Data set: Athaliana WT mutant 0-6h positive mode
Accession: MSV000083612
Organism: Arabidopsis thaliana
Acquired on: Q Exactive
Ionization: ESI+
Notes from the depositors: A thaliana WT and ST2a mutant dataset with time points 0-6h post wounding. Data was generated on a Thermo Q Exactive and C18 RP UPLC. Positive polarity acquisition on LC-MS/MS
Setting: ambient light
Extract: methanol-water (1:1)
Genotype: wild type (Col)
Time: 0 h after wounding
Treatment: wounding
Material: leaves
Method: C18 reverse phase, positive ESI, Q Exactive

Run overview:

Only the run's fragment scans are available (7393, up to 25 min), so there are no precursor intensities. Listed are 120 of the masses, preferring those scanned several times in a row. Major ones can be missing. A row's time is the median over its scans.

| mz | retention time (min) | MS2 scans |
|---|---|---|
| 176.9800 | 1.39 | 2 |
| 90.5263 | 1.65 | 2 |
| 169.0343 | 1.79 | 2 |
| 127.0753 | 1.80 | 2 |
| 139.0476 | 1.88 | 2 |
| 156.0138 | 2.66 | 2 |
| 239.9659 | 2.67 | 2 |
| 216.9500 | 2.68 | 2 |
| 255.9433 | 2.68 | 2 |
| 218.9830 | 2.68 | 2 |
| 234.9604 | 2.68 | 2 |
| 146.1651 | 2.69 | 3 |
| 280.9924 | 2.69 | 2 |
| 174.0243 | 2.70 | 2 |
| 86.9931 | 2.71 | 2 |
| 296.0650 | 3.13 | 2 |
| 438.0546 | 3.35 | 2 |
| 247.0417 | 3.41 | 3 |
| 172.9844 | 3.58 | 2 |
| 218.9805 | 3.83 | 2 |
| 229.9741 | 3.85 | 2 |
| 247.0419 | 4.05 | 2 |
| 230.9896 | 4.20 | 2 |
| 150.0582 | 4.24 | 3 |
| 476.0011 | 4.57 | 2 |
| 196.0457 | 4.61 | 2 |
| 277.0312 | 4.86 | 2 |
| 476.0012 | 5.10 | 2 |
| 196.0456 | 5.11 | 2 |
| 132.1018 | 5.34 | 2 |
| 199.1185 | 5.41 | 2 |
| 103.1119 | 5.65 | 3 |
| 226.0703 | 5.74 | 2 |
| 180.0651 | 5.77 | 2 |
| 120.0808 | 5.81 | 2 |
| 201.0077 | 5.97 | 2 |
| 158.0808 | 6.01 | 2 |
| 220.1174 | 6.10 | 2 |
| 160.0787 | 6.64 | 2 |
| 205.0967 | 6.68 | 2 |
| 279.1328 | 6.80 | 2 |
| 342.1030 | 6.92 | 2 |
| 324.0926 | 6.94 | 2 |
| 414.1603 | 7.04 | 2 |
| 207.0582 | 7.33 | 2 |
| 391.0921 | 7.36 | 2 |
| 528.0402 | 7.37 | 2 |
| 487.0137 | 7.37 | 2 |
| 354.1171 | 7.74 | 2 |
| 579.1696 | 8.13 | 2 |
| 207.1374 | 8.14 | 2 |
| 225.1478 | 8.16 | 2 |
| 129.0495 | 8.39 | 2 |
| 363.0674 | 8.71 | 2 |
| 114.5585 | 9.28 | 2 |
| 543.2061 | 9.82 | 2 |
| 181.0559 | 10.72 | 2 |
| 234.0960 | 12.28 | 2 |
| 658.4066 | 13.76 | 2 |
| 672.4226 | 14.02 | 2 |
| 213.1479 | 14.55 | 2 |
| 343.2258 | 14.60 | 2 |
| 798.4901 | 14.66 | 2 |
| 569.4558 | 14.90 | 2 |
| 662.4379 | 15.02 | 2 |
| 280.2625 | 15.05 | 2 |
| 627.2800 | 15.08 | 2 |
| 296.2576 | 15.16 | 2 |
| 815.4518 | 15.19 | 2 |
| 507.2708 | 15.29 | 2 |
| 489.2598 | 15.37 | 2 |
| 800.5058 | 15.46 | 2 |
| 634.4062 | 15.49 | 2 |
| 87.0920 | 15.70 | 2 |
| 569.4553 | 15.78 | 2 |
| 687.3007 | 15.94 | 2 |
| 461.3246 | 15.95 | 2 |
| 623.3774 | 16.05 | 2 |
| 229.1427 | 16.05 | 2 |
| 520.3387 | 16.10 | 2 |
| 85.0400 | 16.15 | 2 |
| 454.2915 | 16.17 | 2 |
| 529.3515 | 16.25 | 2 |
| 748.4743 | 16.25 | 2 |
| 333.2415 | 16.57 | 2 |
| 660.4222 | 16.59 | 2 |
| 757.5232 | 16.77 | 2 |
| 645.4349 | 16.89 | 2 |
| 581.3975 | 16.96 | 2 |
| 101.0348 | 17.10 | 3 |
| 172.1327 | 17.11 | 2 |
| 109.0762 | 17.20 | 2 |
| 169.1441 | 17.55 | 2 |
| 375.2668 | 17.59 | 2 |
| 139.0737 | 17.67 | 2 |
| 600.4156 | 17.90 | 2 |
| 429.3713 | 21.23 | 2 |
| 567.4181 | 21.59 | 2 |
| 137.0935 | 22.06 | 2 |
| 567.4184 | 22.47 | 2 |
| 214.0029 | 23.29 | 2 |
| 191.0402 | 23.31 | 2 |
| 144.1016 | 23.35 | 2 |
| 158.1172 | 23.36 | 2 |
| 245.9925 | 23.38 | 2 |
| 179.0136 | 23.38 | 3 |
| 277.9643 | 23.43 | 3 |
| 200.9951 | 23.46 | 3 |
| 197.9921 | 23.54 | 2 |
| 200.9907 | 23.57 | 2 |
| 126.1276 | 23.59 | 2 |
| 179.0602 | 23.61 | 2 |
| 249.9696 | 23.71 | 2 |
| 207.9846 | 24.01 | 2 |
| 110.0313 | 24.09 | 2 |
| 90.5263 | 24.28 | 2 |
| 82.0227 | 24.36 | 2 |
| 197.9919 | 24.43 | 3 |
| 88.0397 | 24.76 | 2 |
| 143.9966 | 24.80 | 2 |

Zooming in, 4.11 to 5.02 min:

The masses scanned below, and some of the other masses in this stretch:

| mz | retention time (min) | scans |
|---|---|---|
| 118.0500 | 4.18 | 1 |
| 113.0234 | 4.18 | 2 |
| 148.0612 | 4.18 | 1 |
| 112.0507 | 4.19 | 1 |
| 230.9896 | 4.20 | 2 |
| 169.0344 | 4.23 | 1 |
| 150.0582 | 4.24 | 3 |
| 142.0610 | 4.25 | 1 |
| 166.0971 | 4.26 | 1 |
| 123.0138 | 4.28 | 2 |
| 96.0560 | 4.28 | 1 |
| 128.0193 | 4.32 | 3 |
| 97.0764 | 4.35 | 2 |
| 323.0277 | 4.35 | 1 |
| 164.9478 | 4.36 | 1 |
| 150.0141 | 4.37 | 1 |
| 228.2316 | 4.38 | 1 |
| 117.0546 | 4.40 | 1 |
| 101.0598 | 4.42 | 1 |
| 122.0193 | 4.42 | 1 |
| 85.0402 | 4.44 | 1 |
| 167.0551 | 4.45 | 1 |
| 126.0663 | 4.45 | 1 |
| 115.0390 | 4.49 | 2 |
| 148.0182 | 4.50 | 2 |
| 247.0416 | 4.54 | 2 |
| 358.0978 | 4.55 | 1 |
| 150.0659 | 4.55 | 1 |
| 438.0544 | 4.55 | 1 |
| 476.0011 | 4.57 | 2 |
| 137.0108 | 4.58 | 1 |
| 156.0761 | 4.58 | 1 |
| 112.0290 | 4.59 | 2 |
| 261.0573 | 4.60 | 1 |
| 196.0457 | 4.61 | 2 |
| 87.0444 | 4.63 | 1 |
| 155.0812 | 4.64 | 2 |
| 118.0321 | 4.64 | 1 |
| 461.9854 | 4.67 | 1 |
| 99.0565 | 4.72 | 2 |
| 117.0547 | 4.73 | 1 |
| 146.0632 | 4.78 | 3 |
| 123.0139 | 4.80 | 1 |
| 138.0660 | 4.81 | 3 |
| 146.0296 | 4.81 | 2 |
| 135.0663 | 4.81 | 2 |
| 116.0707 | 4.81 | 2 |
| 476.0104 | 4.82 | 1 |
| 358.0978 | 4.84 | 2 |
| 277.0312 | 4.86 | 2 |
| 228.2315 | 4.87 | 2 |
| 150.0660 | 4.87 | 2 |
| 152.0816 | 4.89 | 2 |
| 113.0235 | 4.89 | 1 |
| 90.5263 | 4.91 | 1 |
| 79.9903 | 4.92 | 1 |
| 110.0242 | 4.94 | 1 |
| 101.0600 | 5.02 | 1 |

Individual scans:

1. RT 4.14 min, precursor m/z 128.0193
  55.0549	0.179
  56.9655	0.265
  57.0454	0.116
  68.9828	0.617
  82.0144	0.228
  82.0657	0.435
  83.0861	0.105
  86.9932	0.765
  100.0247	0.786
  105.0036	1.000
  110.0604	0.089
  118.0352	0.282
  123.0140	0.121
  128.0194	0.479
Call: Reads as magnesium adduct ion (MgC3H6NO3+). Estimated probability 0.87.

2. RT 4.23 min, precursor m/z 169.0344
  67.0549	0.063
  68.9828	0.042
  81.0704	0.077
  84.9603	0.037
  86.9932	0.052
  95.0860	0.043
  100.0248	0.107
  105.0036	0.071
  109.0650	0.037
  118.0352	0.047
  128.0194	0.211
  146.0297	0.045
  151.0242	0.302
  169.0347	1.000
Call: Best ion formula, uncertain: C5H5N4O3+. This scan alone may not settle the call.

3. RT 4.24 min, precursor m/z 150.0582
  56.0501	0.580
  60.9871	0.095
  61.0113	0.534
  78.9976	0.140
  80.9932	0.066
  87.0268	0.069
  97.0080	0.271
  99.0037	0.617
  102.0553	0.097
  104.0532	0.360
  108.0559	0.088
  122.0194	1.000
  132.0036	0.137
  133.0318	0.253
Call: The ion is C5H12NO2S+.

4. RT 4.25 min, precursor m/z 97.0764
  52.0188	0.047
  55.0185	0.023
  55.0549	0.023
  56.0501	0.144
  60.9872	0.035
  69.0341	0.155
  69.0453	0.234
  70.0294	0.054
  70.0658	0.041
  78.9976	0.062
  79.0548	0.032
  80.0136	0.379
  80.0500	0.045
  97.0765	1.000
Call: Best ion formula, uncertain: C5H9N2+.

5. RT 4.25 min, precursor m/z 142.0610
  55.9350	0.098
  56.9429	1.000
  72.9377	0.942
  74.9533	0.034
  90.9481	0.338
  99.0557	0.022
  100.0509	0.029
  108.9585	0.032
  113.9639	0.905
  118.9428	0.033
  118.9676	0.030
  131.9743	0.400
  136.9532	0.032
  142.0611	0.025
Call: Likely inorganic or metal-containing ion. Estimated probability 0.80.

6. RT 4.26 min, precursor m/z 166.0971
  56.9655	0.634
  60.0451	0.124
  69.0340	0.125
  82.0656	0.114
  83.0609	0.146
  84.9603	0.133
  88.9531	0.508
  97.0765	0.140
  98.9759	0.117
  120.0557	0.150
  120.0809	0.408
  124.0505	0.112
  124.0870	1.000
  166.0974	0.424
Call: Best ion formula, uncertain: C8H12N3O+. Estimated probability 0.76.
Peak assignments: 60.0451 = C2H6NO+; 69.0340 = C4H5O+ (loss of C4H7N3); 82.0656 = C5H8N+ (loss of C3H4N2O); 83.0609 = C4H7N2+ (loss of C4H5NO); 97.0765 = C5H9N2+ (loss of C3H3NO); 120.0557 = C6H6N3+ (loss of C2H6O); 124.0505 = C5H6N3O+ (loss of C3H6); 124.0870 = C6H10N3+ (loss of C2H2O); 166.0974 = C8H12N3O+ (precursor)

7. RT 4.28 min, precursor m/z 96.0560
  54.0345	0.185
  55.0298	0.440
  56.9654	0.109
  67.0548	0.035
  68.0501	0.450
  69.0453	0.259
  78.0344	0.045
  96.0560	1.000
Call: Best ion formula, uncertain: C4H6N3+. Estimated probability 0.86.
Peak assignments: 54.0345 = C3H4N+ (loss of CH2N2); 55.0298 = C2H3N2+ (loss of C2H3N); 69.0453 = C3H5N2+ (loss of HCN); 96.0560 = C4H6N3+ (precursor)

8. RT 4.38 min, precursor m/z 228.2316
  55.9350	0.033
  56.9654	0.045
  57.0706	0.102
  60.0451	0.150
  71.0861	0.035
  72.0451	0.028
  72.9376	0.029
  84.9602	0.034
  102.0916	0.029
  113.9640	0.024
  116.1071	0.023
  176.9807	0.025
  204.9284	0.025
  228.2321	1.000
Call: The ion is C14H30NO+. Estimated probability 0.90.
Peak assignments: 57.0706 = C4H9+; 60.0451 = C2H6NO+; 71.0861 = C5H11+; 72.0451 = C3H6NO+; 102.0916 = C5H12NO+; 116.1071 = C6H14NO+; 228.2321 = C14H30NO+ (precursor)
Ranked candidates for C14H29NO [M+H]+: Tetradecanamide, CCCCCCCCCCCCCC(N)=O, p=0.26; N-dodecylacetamide, CCCCCCCCCCCCNC(C)=O, p=0.14; something else, p=0.60

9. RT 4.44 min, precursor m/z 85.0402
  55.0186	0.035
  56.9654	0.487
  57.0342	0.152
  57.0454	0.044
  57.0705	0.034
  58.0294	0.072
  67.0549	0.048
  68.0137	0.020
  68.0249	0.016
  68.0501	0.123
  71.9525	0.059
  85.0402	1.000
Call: Precursor loses HCN to 58.0294. Low-mass fragments fit 58.0294 C2H4NO+, 57.0454 C2H5N2+, 57.0342 C3H5O+, 55.0186 C3H3O+.

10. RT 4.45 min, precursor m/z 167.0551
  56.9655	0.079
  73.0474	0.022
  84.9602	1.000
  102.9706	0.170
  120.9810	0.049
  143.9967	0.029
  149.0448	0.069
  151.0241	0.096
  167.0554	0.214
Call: Ion C6H7N4O2+, likely [M+H]+ of C6H6N4O2; structure open. Some main peaks are unassigned, so the spectrum may be mixed.

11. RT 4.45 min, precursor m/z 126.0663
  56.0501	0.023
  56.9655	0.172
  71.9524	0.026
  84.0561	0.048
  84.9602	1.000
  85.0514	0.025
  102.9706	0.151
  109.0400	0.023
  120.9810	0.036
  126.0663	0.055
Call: Best ion formula, uncertain: C5H8N3O+. Another ion of the same compound would help confirm this. Some main peaks are unassigned, so the spectrum may be mixed.

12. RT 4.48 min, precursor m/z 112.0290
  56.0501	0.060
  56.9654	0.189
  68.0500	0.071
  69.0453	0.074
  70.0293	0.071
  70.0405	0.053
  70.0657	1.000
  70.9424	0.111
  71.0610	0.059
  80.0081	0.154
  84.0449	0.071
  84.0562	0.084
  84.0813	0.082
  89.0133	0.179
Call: Low-mass fragments fit 70.0293 C3H4NO+.

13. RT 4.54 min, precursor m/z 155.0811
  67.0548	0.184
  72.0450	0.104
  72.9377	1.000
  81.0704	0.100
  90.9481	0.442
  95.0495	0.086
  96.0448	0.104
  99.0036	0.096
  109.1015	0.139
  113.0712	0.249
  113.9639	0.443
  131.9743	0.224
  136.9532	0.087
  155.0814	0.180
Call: Best ion formula, uncertain: C7H11N2O2+. Another ion of the same compound would help confirm this. Some main peaks are unassigned, so the spectrum may be mixed.

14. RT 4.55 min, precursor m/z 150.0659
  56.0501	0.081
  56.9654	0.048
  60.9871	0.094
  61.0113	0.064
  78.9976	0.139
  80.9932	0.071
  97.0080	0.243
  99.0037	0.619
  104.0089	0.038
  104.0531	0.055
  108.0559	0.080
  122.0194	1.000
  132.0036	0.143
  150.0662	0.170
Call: Low-mass fragments fit 108.0559 C5H6N3+, 56.0501 C3H6N+.

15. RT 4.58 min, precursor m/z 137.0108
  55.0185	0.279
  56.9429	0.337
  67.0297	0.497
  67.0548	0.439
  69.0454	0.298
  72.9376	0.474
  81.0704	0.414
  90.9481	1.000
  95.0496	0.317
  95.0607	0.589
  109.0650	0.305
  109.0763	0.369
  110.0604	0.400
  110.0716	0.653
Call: Low-mass fragments fit 69.0454 C3H5N2+, 55.0185 C3H3O+.

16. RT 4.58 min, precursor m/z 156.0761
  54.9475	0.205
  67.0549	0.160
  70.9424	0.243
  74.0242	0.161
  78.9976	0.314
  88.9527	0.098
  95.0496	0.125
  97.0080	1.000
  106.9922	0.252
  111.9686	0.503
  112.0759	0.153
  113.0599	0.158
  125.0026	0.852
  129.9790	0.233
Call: Low-mass fragments fit 113.0599 C6H9O2+, 112.0759 C6H10NO+, 74.0242 C2H4NO2+.

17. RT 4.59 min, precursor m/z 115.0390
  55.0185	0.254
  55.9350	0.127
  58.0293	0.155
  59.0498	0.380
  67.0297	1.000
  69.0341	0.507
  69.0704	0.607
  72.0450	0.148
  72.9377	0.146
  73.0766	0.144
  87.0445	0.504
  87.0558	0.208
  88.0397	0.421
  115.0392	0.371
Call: Ion C5H7O3+, likely [M+H]+ of C5H6O3; structure open.

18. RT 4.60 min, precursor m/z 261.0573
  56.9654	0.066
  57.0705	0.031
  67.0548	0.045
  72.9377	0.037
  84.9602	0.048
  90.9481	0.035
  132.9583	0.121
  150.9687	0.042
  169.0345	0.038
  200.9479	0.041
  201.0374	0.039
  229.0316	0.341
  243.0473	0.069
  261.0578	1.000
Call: Ion C8H14NaO8+, likely [M+Na]+ of C8H14O8; structure open. Estimated probability 0.89.
Peak assignments: 57.0705 = C4H9+; 67.0548 = C5H7+; 169.0345 = C4H9O7+ (loss of C4H5NaO); 201.0374 = C6H10NaO6+ (loss of C2H4O2); 229.0316 = C7H10NaO7+ (loss of CH4O); 243.0473 = C8H12NaO7+ (loss of H2O); 261.0578 = C8H14NaO8+ (precursor)
Ranked candidates for C8H14O8 [M+Na]+: mucic acid dimethyl ester, COC(=O)C(O)C(O)C(O)C(O)C(=O)OC, p=0.23; something else, p=0.77

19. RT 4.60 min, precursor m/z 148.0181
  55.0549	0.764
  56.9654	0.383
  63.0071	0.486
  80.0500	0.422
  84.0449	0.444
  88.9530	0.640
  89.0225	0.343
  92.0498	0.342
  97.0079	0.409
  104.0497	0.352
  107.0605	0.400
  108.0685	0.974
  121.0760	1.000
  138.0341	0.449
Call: Low-mass fragments fit 84.0449 C4H6NO+, 80.0500 C5H6N+, 55.0549 C4H7+.

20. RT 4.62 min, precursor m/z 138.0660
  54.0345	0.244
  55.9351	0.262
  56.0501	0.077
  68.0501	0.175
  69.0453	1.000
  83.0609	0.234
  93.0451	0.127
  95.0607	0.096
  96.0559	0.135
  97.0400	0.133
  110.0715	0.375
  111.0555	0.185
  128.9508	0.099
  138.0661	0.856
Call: Best ion formula, uncertain: C6H8N3O+. Another ion of the same compound would help confirm this. Estimated probability 0.89.
Peak assignments: 54.0345 = C3H4N+ (loss of C3H4N2O); 56.0501 = C3H6N+ (loss of C3H2N2O); 68.0501 = C4H6N+ (loss of C2H2N2O); 69.0453 = C3H5N2+ (loss of C3H3NO); 83.0609 = C4H7N2+ (loss of C2HNO); 93.0451 = C5H5N2+ (loss of CH3NO); 95.0607 = C5H7N2+ (loss of HNCO); 96.0559 = C4H6N3+ (loss of C2H2O); 97.0400 = C4H5N2O+ (loss of C2H3N); 110.0715 = C5H8N3+ (loss of CO); 111.0555 = C5H7N2O+ (loss of HCN); 138.0661 = C6H8N3O+ (precursor)

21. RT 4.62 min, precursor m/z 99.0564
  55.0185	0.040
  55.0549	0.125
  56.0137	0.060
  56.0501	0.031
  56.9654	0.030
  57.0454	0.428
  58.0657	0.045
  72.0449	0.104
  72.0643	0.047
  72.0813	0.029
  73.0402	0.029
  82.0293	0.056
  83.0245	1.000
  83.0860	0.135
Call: Precursor loses HCN to 72.0449, C2H2O to 57.0454. Low-mass fragments fit 83.0245 C3H3N2O+, 82.0293 C4H4NO+, 72.0449 C3H6NO+, 57.0454 C2H5N2+, 56.0137 C2H2NO+, 55.0549 C4H7+.

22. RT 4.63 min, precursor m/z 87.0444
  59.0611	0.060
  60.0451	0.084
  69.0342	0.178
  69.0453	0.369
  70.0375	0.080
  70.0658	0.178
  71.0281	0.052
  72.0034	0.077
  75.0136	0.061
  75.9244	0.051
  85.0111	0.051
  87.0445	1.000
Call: Precursor loses H2O to 69.0342. Low-mass fragments fit 69.0342 C4H5O+.

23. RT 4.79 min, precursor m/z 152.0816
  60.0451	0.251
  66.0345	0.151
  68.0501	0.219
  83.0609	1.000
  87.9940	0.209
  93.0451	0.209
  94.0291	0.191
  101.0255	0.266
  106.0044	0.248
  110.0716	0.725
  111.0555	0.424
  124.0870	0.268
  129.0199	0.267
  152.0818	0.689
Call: The ion is C7H10N3O+. Estimated probability 0.99.
Peak assignments: 60.0451 = C2H6NO+ (loss of C5H4N2); 66.0345 = C4H4N+ (loss of C3H6N2O); 68.0501 = C4H6N+ (loss of C3H4N2O); 83.0609 = C4H7N2+ (loss of C3H3NO); 93.0451 = C5H5N2+ (loss of C2H5NO); 94.0291 = C5H4NO+ (loss of C2H6N2); 110.0716 = C5H8N3+ (loss of C2H2O); 111.0555 = C5H7N2O+ (loss of C2H3N); 124.0870 = C6H10N3+ (loss of CO); 152.0818 = C7H10N3O+ (precursor)

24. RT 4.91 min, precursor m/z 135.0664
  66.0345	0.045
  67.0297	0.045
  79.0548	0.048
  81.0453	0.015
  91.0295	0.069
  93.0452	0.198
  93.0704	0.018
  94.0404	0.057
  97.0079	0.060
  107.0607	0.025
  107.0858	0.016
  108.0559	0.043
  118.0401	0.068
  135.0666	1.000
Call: Ion C6H7N4+, likely [M+H]+ of C6H6N4; structure open. Estimated probability 0.99. Class: Diazines.
Peak assignments: 66.0345 = C4H4N+ (loss of C2H3N3); 67.0297 = C3H3N2+ (loss of C3H4N2); 81.0453 = C4H5N2+ (loss of C2H2N2); 91.0295 = C5H3N2+ (loss of CH4N2); 93.0452 = C5H5N2+ (loss of CH2N2); 94.0404 = C4H4N3+ (loss of C2H3N); 108.0559 = C5H6N3+ (loss of HCN); 118.0401 = C6H4N3+ (loss of NH3); 135.0666 = C6H7N4+ (precursor)
Ranked candidates for C6H6N4 [M+H]+: 2-amino-4-methylpyrimidine-5-carbonitrile, Cc1nc(N)ncc1C#N, p=0.18; something else, p=0.82

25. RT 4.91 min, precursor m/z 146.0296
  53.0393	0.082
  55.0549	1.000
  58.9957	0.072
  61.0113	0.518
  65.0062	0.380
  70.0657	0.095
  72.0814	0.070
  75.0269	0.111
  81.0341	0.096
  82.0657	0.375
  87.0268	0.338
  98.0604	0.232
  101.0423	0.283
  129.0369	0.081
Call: Low-mass fragments fit 55.0549 C4H7+, 53.0393 C4H5+.

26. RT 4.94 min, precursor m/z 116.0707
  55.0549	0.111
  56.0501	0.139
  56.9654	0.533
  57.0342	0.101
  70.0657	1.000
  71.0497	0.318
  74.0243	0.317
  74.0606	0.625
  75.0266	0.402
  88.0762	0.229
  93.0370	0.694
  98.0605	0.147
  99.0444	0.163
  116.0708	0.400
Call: Ion C5H10NO2+, likely [M+H]+ of C5H9NO2; structure open. Estimated probability 0.95.
Peak assignments: 55.0549 = C4H7+ (loss of CH3NO2); 56.0501 = C3H6N+ (loss of C2H4O2); 57.0342 = C3H5O+ (loss of C2H5NO); 70.0657 = C4H8N+ (loss of CH2O2); 71.0497 = C4H7O+ (loss of CH3NO); 74.0243 = C2H4NO2+ (loss of C3H6); 74.0606 = C3H8NO+ (loss of C2H2O); 88.0762 = C4H10NO+ (loss of CO); 98.0605 = C5H8NO+ (loss of H2O); 99.0444 = C5H7O2+ (loss of NH3); 116.0708 = C5H10NO2+ (precursor)
Ranked candidates for C5H9NO2 [M+H]+: Allylglycine, C=CCC(N)C(=O)O, p=0.11; Proline, O=C(O)C1CCCN1, p=0.08; 3-amino-5-methyloxolan-2-one, CC1CC(N)C(=O)O1, p=0.04; something else, p=0.77

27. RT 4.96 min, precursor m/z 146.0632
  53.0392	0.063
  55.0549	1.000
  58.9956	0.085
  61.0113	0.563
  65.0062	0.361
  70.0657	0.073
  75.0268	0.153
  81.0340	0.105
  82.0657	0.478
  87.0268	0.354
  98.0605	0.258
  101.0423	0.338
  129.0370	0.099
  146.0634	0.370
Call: The ion is C6H12NOS+. Estimated probability 1.00. Class: Sulfoxides.
Peak assignments: 53.0392 = C4H5+ (loss of C2H7NOS); 55.0549 = C4H7+ (loss of C2H5NOS); 58.9956 = C2H3S+ (loss of C4H9NO); 61.0113 = C2H5S+ (loss of C4H7NO); 65.0062 = CH5OS+ (loss of C5H7N); 70.0657 = C4H8N+ (loss of C2H4OS); 75.0268 = C3H7S+ (loss of C3H5NO); 81.0340 = C5H5O+; 82.0657 = C5H8N+ (loss of CH4OS); 87.0268 = C4H7S+ (loss of C2H5NO); 98.0605 = C5H8NO+ (loss of CH4S); 101.0423 = C5H9S+ (loss of CH3NO); 129.0370 = C6H9OS+ (loss of NH3); 146.0634 = C6H12NOS+ (precursor)

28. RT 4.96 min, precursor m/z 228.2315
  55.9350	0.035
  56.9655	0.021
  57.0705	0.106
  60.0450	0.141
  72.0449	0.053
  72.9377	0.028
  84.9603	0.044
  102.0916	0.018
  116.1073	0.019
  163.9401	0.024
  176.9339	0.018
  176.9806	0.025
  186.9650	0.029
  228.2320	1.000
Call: Ion C14H30NO+, likely [M+H]+ of C14H29NO; structure open. Estimated probability 0.94.
Peak assignments: 57.0705 = C4H9+; 60.0450 = C2H6NO+; 72.0449 = C3H6NO+; 102.0916 = C5H12NO+; 116.1073 = C6H14NO+; 228.2320 = C14H30NO+ (precursor)
Ranked candidates for C14H29NO [M+H]+: N-dodecylacetamide, CCCCCCCCCCCCNC(C)=O, p=0.07; NN-Dimethyllauramide, CCCCCCCCCCCC(=O)N(C)C, p=0.04; Tetradecanamide, CCCCCCCCCCCCCC(N)=O, p=0.03; something else, p=0.86

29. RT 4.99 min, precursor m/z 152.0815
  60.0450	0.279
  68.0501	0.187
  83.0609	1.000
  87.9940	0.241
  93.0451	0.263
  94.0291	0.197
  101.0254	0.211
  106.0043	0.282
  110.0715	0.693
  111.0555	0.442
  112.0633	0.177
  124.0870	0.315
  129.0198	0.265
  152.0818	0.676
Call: The ion is C7H10N3O+. Estimated probability 0.99.
Peak assignments: 60.0450 = C2H6NO+ (loss of C5H4N2); 68.0501 = C4H6N+ (loss of C3H4N2O); 83.0609 = C4H7N2+ (loss of C3H3NO); 93.0451 = C5H5N2+ (loss of C2H5NO); 94.0291 = C5H4NO+ (loss of C2H6N2); 110.0715 = C5H8N3+ (loss of C2H2O); 111.0555 = C5H7N2O+ (loss of C2H3N); 124.0870 = C6H10N3+ (loss of CO); 152.0818 = C7H10N3O+ (precursor)

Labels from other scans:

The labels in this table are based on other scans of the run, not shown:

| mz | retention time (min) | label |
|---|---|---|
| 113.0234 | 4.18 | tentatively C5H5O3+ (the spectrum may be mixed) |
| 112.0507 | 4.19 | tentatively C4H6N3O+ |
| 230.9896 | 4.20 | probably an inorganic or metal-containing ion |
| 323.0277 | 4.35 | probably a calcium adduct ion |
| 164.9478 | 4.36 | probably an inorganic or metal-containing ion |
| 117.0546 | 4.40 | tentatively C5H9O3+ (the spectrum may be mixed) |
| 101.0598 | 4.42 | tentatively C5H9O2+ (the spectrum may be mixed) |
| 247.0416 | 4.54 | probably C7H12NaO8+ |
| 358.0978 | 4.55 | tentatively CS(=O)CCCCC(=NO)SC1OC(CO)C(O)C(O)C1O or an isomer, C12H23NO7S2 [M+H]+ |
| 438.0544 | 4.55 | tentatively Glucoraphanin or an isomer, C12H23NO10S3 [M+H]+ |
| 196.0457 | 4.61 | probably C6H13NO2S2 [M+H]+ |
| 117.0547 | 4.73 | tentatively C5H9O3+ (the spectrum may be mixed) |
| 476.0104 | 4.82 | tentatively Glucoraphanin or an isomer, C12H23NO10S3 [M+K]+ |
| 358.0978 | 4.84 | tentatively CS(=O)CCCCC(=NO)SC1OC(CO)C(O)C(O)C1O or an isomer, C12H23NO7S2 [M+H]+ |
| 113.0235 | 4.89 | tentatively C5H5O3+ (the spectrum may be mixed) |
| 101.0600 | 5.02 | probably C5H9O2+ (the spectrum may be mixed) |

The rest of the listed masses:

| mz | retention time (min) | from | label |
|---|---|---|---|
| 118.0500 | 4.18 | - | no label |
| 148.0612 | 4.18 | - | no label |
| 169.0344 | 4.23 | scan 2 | tentatively C5H5N4O3+ |
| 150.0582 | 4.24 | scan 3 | probably C5H12NO2S+ |
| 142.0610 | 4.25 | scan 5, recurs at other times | probably an inorganic or metal-containing ion (perhaps background, or a peak's tail) |
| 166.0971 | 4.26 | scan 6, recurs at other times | tentatively C8H12N3O+ (perhaps background, or a peak's tail) |
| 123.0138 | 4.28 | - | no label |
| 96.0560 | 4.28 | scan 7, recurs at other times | tentatively C4H6N3+ (perhaps background, or a peak's tail) |
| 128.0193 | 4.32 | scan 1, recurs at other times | probably a magnesium adduct ion (perhaps background, or a peak's tail) |
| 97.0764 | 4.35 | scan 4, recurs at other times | tentatively C5H9N2+ (perhaps background, or a peak's tail) |
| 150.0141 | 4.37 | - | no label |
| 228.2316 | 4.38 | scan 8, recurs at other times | C14H30NO+ (perhaps background, or a peak's tail) |
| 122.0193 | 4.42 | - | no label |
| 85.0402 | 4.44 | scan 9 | no label |
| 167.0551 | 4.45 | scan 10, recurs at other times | probably C6H6N4O2 [M+H]+ (the spectrum may be mixed) (perhaps background, or a peak's tail) |
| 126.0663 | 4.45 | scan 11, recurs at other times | tentatively C5H8N3O+ (the spectrum may be mixed) (perhaps background, or a peak's tail) |
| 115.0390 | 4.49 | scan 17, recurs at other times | probably C5H6O3 [M+H]+ (perhaps background, or a peak's tail) |
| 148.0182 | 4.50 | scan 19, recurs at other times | no label (perhaps background, or a peak's tail) |
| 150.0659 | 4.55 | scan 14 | no label |
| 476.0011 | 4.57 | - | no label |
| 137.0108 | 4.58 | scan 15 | no label |
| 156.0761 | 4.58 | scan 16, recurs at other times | no label (perhaps background, or a peak's tail) |
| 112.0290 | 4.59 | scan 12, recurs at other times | no label (perhaps background, or a peak's tail) |
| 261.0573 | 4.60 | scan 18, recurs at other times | probably C8H14O8 [M+Na]+ (perhaps background, or a peak's tail) |
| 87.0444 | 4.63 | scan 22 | no label |
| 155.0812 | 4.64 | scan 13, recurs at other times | tentatively C7H11N2O2+ (the spectrum may be mixed) (perhaps background, or a peak's tail) |
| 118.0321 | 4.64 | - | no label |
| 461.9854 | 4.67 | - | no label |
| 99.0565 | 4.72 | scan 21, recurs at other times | no label (perhaps background, or a peak's tail) |
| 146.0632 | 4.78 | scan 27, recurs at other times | C6H12NOS+ (perhaps background, or a peak's tail) |
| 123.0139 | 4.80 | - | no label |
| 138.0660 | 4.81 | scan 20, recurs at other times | tentatively C6H8N3O+ (perhaps background, or a peak's tail) |
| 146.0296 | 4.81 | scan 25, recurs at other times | no label (perhaps background, or a peak's tail) |
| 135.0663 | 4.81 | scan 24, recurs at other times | probably C6H6N4 [M+H]+ (perhaps background, or a peak's tail) |
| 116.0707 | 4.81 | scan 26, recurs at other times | probably C5H9NO2 [M+H]+ (perhaps background, or a peak's tail) |
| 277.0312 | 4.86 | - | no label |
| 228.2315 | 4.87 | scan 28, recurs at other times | probably C14H29NO [M+H]+ (perhaps background, or a peak's tail) |
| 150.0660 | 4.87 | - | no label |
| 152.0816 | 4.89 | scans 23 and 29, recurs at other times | C7H10N3O+ (perhaps background, or a peak's tail) |
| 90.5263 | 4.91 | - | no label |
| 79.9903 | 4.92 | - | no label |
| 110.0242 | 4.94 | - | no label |